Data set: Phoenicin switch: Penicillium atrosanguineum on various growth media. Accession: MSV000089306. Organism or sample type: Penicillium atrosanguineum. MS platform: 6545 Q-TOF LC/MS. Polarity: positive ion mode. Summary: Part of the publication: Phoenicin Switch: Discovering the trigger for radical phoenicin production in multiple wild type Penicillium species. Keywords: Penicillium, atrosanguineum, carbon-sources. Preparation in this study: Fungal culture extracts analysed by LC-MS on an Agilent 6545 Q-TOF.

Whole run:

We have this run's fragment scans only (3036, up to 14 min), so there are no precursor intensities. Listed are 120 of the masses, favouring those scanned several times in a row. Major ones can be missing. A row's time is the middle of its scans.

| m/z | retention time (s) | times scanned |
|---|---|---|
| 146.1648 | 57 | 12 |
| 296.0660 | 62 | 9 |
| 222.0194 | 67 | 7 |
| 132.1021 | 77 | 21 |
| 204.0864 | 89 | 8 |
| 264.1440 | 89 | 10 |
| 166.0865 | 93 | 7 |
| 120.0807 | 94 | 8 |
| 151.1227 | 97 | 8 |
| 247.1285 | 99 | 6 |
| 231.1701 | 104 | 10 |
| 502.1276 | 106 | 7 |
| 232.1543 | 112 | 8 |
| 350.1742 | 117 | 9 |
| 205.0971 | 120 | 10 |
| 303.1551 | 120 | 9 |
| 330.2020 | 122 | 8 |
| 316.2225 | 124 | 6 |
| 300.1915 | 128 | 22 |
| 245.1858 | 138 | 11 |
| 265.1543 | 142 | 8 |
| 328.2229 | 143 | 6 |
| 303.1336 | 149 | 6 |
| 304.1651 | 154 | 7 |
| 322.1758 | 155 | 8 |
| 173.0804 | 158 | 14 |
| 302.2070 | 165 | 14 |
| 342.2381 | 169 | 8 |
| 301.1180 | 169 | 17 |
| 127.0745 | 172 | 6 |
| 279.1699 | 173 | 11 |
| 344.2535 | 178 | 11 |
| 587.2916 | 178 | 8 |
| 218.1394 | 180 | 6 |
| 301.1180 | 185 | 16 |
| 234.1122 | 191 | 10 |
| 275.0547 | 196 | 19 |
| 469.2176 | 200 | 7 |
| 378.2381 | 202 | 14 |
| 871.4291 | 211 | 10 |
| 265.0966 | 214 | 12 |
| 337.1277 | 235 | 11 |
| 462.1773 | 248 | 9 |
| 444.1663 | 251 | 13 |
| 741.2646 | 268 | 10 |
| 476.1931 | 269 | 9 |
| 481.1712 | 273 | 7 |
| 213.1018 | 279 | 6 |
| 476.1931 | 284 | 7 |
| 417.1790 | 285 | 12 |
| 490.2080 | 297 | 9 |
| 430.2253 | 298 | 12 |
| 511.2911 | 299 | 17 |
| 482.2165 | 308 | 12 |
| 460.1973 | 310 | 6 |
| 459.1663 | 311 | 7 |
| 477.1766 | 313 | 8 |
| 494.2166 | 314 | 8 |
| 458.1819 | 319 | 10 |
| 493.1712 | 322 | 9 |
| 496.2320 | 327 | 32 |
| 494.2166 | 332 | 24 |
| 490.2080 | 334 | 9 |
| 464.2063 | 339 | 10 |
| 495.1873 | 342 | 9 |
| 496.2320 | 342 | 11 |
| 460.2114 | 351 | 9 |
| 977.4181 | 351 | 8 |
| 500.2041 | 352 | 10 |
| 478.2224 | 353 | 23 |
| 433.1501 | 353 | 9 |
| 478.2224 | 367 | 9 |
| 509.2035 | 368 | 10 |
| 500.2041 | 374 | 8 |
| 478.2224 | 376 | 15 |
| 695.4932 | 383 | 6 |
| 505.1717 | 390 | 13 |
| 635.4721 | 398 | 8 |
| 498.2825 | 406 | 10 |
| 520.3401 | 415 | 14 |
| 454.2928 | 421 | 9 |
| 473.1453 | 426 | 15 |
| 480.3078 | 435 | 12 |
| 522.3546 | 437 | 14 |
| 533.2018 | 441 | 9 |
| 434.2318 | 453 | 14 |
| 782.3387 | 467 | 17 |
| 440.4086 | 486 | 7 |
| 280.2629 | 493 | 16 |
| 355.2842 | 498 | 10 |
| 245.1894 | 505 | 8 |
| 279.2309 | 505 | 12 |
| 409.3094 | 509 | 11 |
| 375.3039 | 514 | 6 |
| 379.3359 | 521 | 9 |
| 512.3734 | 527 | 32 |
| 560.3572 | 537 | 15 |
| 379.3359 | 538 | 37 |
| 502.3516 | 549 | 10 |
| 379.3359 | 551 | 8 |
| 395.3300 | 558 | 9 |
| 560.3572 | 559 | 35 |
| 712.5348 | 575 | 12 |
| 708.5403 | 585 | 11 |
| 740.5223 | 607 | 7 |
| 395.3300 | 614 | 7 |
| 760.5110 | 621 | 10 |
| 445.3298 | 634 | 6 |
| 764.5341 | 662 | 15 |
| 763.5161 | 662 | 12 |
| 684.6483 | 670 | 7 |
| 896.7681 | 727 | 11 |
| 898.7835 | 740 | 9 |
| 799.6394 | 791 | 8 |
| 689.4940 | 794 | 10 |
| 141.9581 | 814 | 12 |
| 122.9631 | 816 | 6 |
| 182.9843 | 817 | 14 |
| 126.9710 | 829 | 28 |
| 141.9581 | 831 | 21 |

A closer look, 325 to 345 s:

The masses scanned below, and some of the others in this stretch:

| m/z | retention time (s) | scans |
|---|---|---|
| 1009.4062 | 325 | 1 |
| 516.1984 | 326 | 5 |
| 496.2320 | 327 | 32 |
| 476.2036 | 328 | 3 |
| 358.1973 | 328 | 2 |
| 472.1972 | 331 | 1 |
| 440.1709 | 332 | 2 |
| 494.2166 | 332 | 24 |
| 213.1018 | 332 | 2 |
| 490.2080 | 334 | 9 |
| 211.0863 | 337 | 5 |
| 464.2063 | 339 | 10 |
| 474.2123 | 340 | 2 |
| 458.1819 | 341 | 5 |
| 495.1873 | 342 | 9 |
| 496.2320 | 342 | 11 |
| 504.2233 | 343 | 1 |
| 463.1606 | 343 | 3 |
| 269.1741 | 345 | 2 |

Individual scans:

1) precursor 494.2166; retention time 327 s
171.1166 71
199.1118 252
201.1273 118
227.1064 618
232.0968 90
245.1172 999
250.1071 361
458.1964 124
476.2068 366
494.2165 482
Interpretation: Best ion formula, uncertain: C28H32NO7+.
Assigned peaks: 171.1166: C13H15+; 199.1118: C14H15O+; 201.1273: C14H17O+; 227.1064: C15H15O2+; 232.0968: C13H14NO3+; 245.1172: C15H17O3+; 250.1071: C13H16NO4+; 458.1964: C28H28NO5+ (loss of 2 H2O); 476.2068: C28H30NO6+ (loss of H2O); 494.2165: C28H32NO7+ precursor

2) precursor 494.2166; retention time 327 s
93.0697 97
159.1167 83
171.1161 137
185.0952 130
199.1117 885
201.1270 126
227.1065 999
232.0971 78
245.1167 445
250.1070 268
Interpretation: The ion is C28H32NO7+.
Assigned peaks: 93.0697: C7H9+; 159.1167: C12H15+; 171.1161: C13H15+; 185.0952: C13H13O+; 199.1117: C14H15O+; 201.1270: C14H17O+; 227.1065: C15H15O2+; 232.0971: C13H14NO3+; 245.1167: C15H17O3+; 250.1070: C13H16NO4+

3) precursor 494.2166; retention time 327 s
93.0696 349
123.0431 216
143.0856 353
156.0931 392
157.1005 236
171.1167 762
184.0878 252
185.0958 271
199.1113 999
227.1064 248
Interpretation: Best ion formula, uncertain: C28H32NO7+. A better scan would help confirm this.
Assigned peaks: 93.0696: C7H9+; 123.0431: C7H7O2+; 143.0856: C11H11+; 156.0931: C12H12+•; 157.1005: C12H13+; 171.1167: C13H15+; 184.0878: C13H12O+•; 185.0958: C13H13O+; 199.1113: C14H15O+; 227.1064: C15H15O2+

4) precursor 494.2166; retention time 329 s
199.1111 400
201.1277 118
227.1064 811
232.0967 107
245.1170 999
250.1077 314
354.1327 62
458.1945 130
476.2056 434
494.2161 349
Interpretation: Best ion formula, uncertain: C28H32NO7+.
Assigned peaks: 199.1111: C14H15O+; 201.1277: C14H17O+; 227.1064: C15H15O2+; 232.0967: C13H14NO3+; 245.1170: C15H17O3+; 250.1077: C13H16NO4+; 354.1327: C20H20NO5+ (loss of C8H12O2); 458.1945: C28H28NO5+ (loss of 2 H2O); 476.2056: C28H30NO6+ (loss of H2O); 494.2161: C28H32NO7+ precursor

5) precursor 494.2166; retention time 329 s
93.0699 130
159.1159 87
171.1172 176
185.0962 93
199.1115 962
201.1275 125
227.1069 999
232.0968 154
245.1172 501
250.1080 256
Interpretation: The ion is C28H32NO7+.
Assigned peaks: 93.0699: C7H9+; 159.1159: C12H15+; 171.1172: C13H15+; 185.0962: C13H13O+; 199.1115: C14H15O+; 201.1275: C14H17O+; 227.1069: C15H15O2+; 232.0968: C13H14NO3+; 245.1172: C15H17O3+; 250.1080: C13H16NO4+

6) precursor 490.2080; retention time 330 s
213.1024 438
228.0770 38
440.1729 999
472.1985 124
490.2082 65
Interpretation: Likely formula C26H27N5O5 ([M+H]+, ion C26H28N5O5+).
Assigned peaks: 213.1024: C13H13N2O+; 440.1729: C25H22N5O3+; 472.1985: C26H26N5O4+ (loss of H2O); 490.2082: C26H28N5O5+ precursor
Chance of each structure for C26H27N5O5 [M+H]+: COC1(C)N=C(O)C(CC2(O)c3ccccc3N3C(=O)C(C)(C)NC32)n2c1nc1ccccc1c2=O (in silico), p=21%; none of these, p=79%

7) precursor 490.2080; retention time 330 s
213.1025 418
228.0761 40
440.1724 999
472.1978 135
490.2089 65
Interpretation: Likely formula C26H27N5O5 ([M+H]+, ion C26H28N5O5+). Class: Diazanaphthalenes.
Assigned peaks: 213.1025: C13H13N2O+; 228.0761: C12H10N3O2+; 440.1724: C25H22N5O3+; 472.1978: C26H26N5O4+ (loss of H2O); 490.2089: C26H28N5O5+ precursor
Chance of each structure for C26H27N5O5 [M+H]+: COC1(C)N=C(O)C(CC2(O)c3ccccc3N3C(=O)C(C)(C)NC32)n2c1nc1ccccc1c2=O (in silico), p=21%; none of these, p=79%

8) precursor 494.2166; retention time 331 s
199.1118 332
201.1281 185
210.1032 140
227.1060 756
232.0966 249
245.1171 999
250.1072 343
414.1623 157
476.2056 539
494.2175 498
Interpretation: Best ion formula, uncertain: C28H32NO7+.
Assigned peaks: 199.1118: C14H15O+; 201.1281: C14H17O+; 210.1032: C15H14O+•; 227.1060: C15H15O2+; 232.0966: C13H14NO3+; 245.1171: C15H17O3+; 250.1072: C13H16NO4+; 476.2056: C28H30NO6+ (loss of H2O); 494.2175: C28H32NO7+ precursor

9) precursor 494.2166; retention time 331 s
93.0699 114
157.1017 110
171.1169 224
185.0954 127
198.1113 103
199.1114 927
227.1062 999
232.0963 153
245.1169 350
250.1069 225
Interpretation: The ion is C28H32NO7+.
Assigned peaks: 93.0699: C7H9+; 157.1017: C12H13+; 171.1169: C13H15+; 185.0954: C13H13O+; 198.1113: C10H16NO3+; 199.1114: C14H15O+; 227.1062: C15H15O2+; 232.0963: C13H14NO3+; 245.1169: C15H17O3+; 250.1069: C13H16NO4+

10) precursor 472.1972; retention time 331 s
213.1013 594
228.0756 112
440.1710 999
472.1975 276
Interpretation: Comes out with scan 6, and the two masses fit one molecule, C26H27N5O5, as [M+H]+ there and [M+H-H2O]+ here. So this ion is probably C26H26N5O4+.
Assigned peaks: 213.1013: C13H13N2O+; 228.0756: C12H10N3O2+; 440.1710: C25H22N5O3+ (loss of CH4O); 472.1975: C26H26N5O4+ precursor

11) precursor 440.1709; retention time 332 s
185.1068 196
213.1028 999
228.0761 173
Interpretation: The ion is C25H22N5O3+.
Assigned peaks: 185.1068: C12H13N2+; 213.1028: C13H13N2O+; 228.0761: C12H10N3O2+

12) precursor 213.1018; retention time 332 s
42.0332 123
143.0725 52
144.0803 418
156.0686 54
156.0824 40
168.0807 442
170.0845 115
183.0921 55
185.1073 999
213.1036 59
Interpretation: The ion is C13H13N2O+.
Assigned peaks: 42.0332: C2H4N+ (loss of C11H9NO); 144.0803: C10H10N+ (loss of C3H3NO); 168.0807: C12H10N+ (loss of CH3NO); 183.0921: C12H11N2+ (loss of CH2O); 185.1073: C12H13N2+ (loss of CO); 213.1036: C13H13N2O+ precursor

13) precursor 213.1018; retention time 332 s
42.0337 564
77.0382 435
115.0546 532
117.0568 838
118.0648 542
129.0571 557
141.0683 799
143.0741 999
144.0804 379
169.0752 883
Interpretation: Best ion formula, uncertain: C13H13N2O+.
Assigned peaks: 42.0337: C2H4N+ (loss of C11H9NO); 77.0382: C6H5+ (loss of C7H8N2O); 115.0546: C9H7+ (loss of C4H6N2O); 117.0568: C8H7N+•; 118.0648: C8H8N+ (loss of C5H5NO); 129.0571: C9H7N+•; 169.0752: C11H9N2+ (loss of C2H4O)

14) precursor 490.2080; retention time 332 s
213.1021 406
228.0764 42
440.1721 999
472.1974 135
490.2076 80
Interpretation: Likely formula C26H27N5O5 ([M+H]+, ion C26H28N5O5+). Class: Diazanaphthalenes.
Assigned peaks: 213.1021: C13H13N2O+; 228.0764: C12H10N3O2+; 440.1721: C25H22N5O3+; 472.1974: C26H26N5O4+ (loss of H2O); 490.2076: C26H28N5O5+ precursor
Chance of each structure for C26H27N5O5 [M+H]+: COC1(C)N=C(O)C(CC2(O)c3ccccc3N3C(=O)C(C)(C)NC32)n2c1nc1ccccc1c2=O (in silico), p=21%; none of these, p=79%

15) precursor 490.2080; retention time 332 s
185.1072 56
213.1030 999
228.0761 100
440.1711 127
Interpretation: Likely formula C26H27N5O5 ([M+H]+, ion C26H28N5O5+).
Assigned peaks: 185.1072: C12H13N2+; 213.1030: C13H13N2O+; 228.0761: C12H10N3O2+; 440.1711: C25H22N5O3+
Chance of each structure for C26H27N5O5 [M+H]+: COC1(C)N=C(O)C(CC2(O)c3ccccc3N3C(=O)C(C)(C)NC32)n2c1nc1ccccc1c2=O (in silico), p=22%; none of these, p=78%

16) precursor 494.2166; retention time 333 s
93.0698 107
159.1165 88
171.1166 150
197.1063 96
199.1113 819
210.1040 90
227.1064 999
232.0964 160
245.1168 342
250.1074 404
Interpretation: The ion is C28H32NO7+.
Assigned peaks: 93.0698: C7H9+; 159.1165: C12H15+; 171.1166: C13H15+; 199.1113: C14H15O+; 227.1064: C15H15O2+; 232.0964: C13H14NO3+; 245.1168: C15H17O3+; 250.1074: C13H16NO4+

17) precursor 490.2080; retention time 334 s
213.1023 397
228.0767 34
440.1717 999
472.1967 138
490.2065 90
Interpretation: Likely formula C26H27N5O5 ([M+H]+, ion C26H28N5O5+).
Assigned peaks: 213.1023: C13H13N2O+; 440.1717: C25H22N5O3+; 472.1967: C26H26N5O4+ (loss of H2O); 490.2065: C26H28N5O5+ precursor
Chance of each structure for C26H27N5O5 [M+H]+: COC1(C)N=C(O)C(CC2(O)c3ccccc3N3C(=O)C(C)(C)NC32)n2c1nc1ccccc1c2=O (in silico), p=21%; none of these, p=79%

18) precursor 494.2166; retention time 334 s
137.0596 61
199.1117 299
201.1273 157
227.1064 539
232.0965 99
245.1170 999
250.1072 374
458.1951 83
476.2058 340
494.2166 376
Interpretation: Best ion formula, uncertain: C28H32NO7+.
Assigned peaks: 137.0596: C8H9O2+; 199.1117: C14H15O+; 201.1273: C14H17O+; 227.1064: C15H15O2+; 232.0965: C13H14NO3+; 245.1170: C15H17O3+; 250.1072: C13H16NO4+; 458.1951: C28H28NO5+ (loss of 2 H2O); 476.2058: C28H30NO6+ (loss of H2O); 494.2166: C28H32NO7+ precursor

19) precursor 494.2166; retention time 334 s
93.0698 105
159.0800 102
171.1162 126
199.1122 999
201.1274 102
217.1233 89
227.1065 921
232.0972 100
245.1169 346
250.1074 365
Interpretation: The ion is C28H32NO7+.
Assigned peaks: 93.0698: C7H9+; 159.0800: C11H11O+; 171.1162: C13H15+; 199.1122: C14H15O+; 201.1274: C14H17O+; 227.1065: C15H15O2+; 232.0972: C13H14NO3+; 245.1169: C15H17O3+; 250.1074: C13H16NO4+

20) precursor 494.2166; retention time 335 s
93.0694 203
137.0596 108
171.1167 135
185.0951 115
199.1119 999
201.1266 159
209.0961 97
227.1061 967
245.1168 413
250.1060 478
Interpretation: The ion is C28H32NO7+.
Assigned peaks: 93.0694: C7H9+; 137.0596: C8H9O2+; 171.1167: C13H15+; 185.0951: C13H13O+; 199.1119: C14H15O+; 201.1266: C14H17O+; 209.0961: C15H13O+; 227.1061: C15H15O2+; 245.1168: C15H17O3+; 250.1060: C13H16NO4+

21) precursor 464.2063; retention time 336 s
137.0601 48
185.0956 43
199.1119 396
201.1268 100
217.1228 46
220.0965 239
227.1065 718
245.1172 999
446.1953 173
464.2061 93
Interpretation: The ion is C27H30NO6+.
Assigned peaks: 137.0601: C8H9O2+; 185.0956: C13H13O+; 199.1119: C14H15O+; 201.1268: C14H17O+; 217.1228: C14H17O2+; 220.0965: C12H14NO3+; 227.1065: C15H15O2+; 245.1172: C15H17O3+; 446.1953: C27H28NO5+ (loss of H2O); 464.2061: C27H30NO6+ precursor

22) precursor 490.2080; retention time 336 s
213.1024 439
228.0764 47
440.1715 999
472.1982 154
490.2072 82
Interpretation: Likely formula C26H27N5O5 ([M+H]+, ion C26H28N5O5+).
Assigned peaks: 213.1024: C13H13N2O+; 228.0764: C12H10N3O2+; 440.1715: C25H22N5O3+; 472.1982: C26H26N5O4+ (loss of H2O); 490.2072: C26H28N5O5+ precursor
Chance of each structure for C26H27N5O5 [M+H]+: COC1(C)N=C(O)C(CC2(O)c3ccccc3N3C(=O)C(C)(C)NC32)n2c1nc1ccccc1c2=O (in silico), p=21%; none of these, p=79%

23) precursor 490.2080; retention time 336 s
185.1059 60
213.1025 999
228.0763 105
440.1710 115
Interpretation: The ion is C26H28N5O5+.
Assigned peaks: 213.1025: C13H13N2O+; 228.0763: C12H10N3O2+; 440.1710: C25H22N5O3+

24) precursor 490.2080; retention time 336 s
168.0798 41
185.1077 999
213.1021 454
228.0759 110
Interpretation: The ion is C26H28N5O5+.
Assigned peaks: 168.0798: C12H10N+; 185.1077: C12H13N2+; 213.1021: C13H13N2O+; 228.0759: C12H10N3O2+

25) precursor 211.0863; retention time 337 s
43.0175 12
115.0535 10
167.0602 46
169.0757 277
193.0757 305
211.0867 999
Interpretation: The ion is C13H11N2O+.
Assigned peaks: 167.0602: C11H7N2+ (loss of C2H4O); 169.0757: C11H9N2+ (loss of C2H2O); 193.0757: C13H9N2+ (loss of H2O); 211.0867: C13H11N2O+ precursor

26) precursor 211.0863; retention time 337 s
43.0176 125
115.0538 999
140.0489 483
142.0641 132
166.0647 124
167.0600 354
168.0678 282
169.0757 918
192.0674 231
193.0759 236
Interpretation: The ion is C13H11N2O+.
Assigned peaks: 43.0176: C2H3O+ (loss of C11H8N2); 115.0538: C9H7+ (loss of C4H4N2O); 140.0489: C10H6N+ (loss of C3H5NO); 142.0641: C10H8N+ (loss of C3H3NO); 166.0647: C12H8N+ (loss of CH3NO); 167.0600: C11H7N2+ (loss of C2H4O); 168.0678: C11H8N2+•; 169.0757: C11H9N2+ (loss of C2H2O); 192.0674: C13H8N2+•; 193.0759: C13H9N2+ (loss of H2O)

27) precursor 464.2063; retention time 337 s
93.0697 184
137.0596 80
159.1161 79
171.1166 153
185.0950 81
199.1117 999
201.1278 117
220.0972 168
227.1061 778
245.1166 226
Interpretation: The ion is C27H30NO6+.
Assigned peaks: 93.0697: C7H9+; 137.0596: C8H9O2+; 159.1161: C12H15+; 171.1166: C13H15+; 185.0950: C13H13O+; 199.1117: C14H15O+; 201.1278: C14H17O+; 220.0972: C12H14NO3+; 227.1061: C15H15O2+; 245.1166: C15H17O3+

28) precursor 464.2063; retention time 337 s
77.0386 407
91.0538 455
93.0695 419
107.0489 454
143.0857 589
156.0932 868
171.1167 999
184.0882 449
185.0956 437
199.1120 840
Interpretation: Best ion formula, uncertain: C27H30NO6+.
Assigned peaks: 77.0386: C6H5+; 91.0538: C7H7+; 93.0695: C7H9+; 107.0489: C7H7O+; 143.0857: C11H11+; 156.0932: C12H12+•; 171.1167: C13H15+; 184.0882: C13H12O+•; 185.0956: C13H13O+; 199.1120: C14H15O+

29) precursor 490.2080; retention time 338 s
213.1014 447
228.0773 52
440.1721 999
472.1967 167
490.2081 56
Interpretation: Likely formula C26H27N5O5 ([M+H]+, ion C26H28N5O5+). Class: Diazanaphthalenes.
Assigned peaks: 213.1014: C13H13N2O+; 228.0773: C12H10N3O2+; 440.1721: C25H22N5O3+; 472.1967: C26H26N5O4+ (loss of H2O); 490.2081: C26H28N5O5+ precursor
Chance of each structure for C26H27N5O5 [M+H]+: COC1(C)N=C(O)C(CC2(O)c3ccccc3N3C(=O)C(C)(C)NC32)n2c1nc1ccccc1c2=O (in silico), p=21%; none of these, p=79%

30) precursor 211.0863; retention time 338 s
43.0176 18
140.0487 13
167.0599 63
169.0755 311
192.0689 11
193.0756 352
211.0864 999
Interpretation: The ion is C13H11N2O+.
Assigned peaks: 43.0176: C2H3O+ (loss of C11H8N2); 167.0599: C11H7N2+ (loss of C2H4O); 169.0755: C11H9N2+ (loss of C2H2O); 193.0756: C13H9N2+ (loss of H2O); 211.0864: C13H11N2O+ precursor

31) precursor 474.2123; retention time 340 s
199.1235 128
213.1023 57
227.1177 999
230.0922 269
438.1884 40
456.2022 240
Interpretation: Likely formula C26H27N5O4 ([M+H]+, ion C26H28N5O4+).
Assigned peaks: 199.1235: C13H15N2+; 213.1023: C13H13N2O+; 227.1177: C14H15N2O+; 230.0922: C12H12N3O2+; 456.2022: C26H26N5O3+ (loss of H2O)

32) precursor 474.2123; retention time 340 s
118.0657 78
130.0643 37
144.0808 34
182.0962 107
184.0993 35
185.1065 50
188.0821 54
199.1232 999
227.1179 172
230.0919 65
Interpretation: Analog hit: Fumiquinazoline a | CC1NC2N(C1=O)c1ccccc1C2(O)CC1C(=O)NC(C)c2nc3ccccc3c(=O)n21 | [M+H]+ | delta +28.0313 | +C2H4. Likely C26H27N5O4, observed as [M+H]+. Treat the relationship as a lead only.
Assigned peaks: 118.0657: C8H8N+; 130.0643: C9H8N+; 144.0808: C10H10N+; 182.0962: C13H12N+; 188.0821: C10H10N3O+; 199.1232: C13H15N2+; 227.1179: C14H15N2O+; 230.0919: C12H12N3O2+

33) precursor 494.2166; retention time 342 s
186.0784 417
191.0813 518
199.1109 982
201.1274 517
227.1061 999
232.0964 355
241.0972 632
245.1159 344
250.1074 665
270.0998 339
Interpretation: The ion is C28H32NO7+.
Assigned peaks: 199.1109: C14H15O+; 201.1274: C14H17O+; 227.1061: C15H15O2+; 232.0964: C13H14NO3+; 245.1159: C15H17O3+; 250.1074: C13H16NO4+

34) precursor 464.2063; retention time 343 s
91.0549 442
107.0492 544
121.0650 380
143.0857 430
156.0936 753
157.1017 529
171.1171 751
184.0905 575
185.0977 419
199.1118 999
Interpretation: Best ion formula, uncertain: C27H30NO6+.
Assigned peaks: 91.0549: C7H7+; 107.0492: C7H7O+; 121.0650: C8H9O+; 143.0857: C11H11+; 156.0936: C12H12+•; 157.1017: C12H13+; 171.1171: C13H15+; 199.1118: C14H15O+

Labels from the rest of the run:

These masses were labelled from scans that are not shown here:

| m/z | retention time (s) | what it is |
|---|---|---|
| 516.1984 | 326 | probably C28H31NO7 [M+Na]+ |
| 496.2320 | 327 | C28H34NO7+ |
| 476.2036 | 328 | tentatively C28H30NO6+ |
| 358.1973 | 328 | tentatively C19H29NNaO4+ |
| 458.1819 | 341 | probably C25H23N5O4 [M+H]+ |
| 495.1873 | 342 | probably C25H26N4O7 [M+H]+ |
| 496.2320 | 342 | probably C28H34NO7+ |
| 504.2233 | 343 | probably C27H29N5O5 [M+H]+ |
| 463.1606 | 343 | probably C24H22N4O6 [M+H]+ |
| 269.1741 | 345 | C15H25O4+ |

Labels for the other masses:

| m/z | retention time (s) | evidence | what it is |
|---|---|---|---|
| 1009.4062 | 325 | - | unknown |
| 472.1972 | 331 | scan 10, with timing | probably [M+H-H2O]+ of the molecule that gives 490.2080 (C26H27N5O5) |
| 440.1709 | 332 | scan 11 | C25H22N5O3+ |
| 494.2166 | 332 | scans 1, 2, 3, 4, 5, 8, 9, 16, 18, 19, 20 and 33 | tentatively C28H32NO7+ |
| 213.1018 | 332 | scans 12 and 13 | C13H13N2O+ |
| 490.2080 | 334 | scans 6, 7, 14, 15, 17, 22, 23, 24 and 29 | probably C26H27N5O5 [M+H]+ |
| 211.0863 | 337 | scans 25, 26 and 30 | C13H11N2O+ |
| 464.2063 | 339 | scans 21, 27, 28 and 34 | C27H30NO6+ |
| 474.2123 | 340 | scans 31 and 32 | probably C26H27N5O4 [M+H]+ |

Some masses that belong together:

- At 334 s, 2 masses probably come from one molecule, C26H27N5O5: 490.2080 [M+H]+ and 472.1972 [M+H-H2O]+.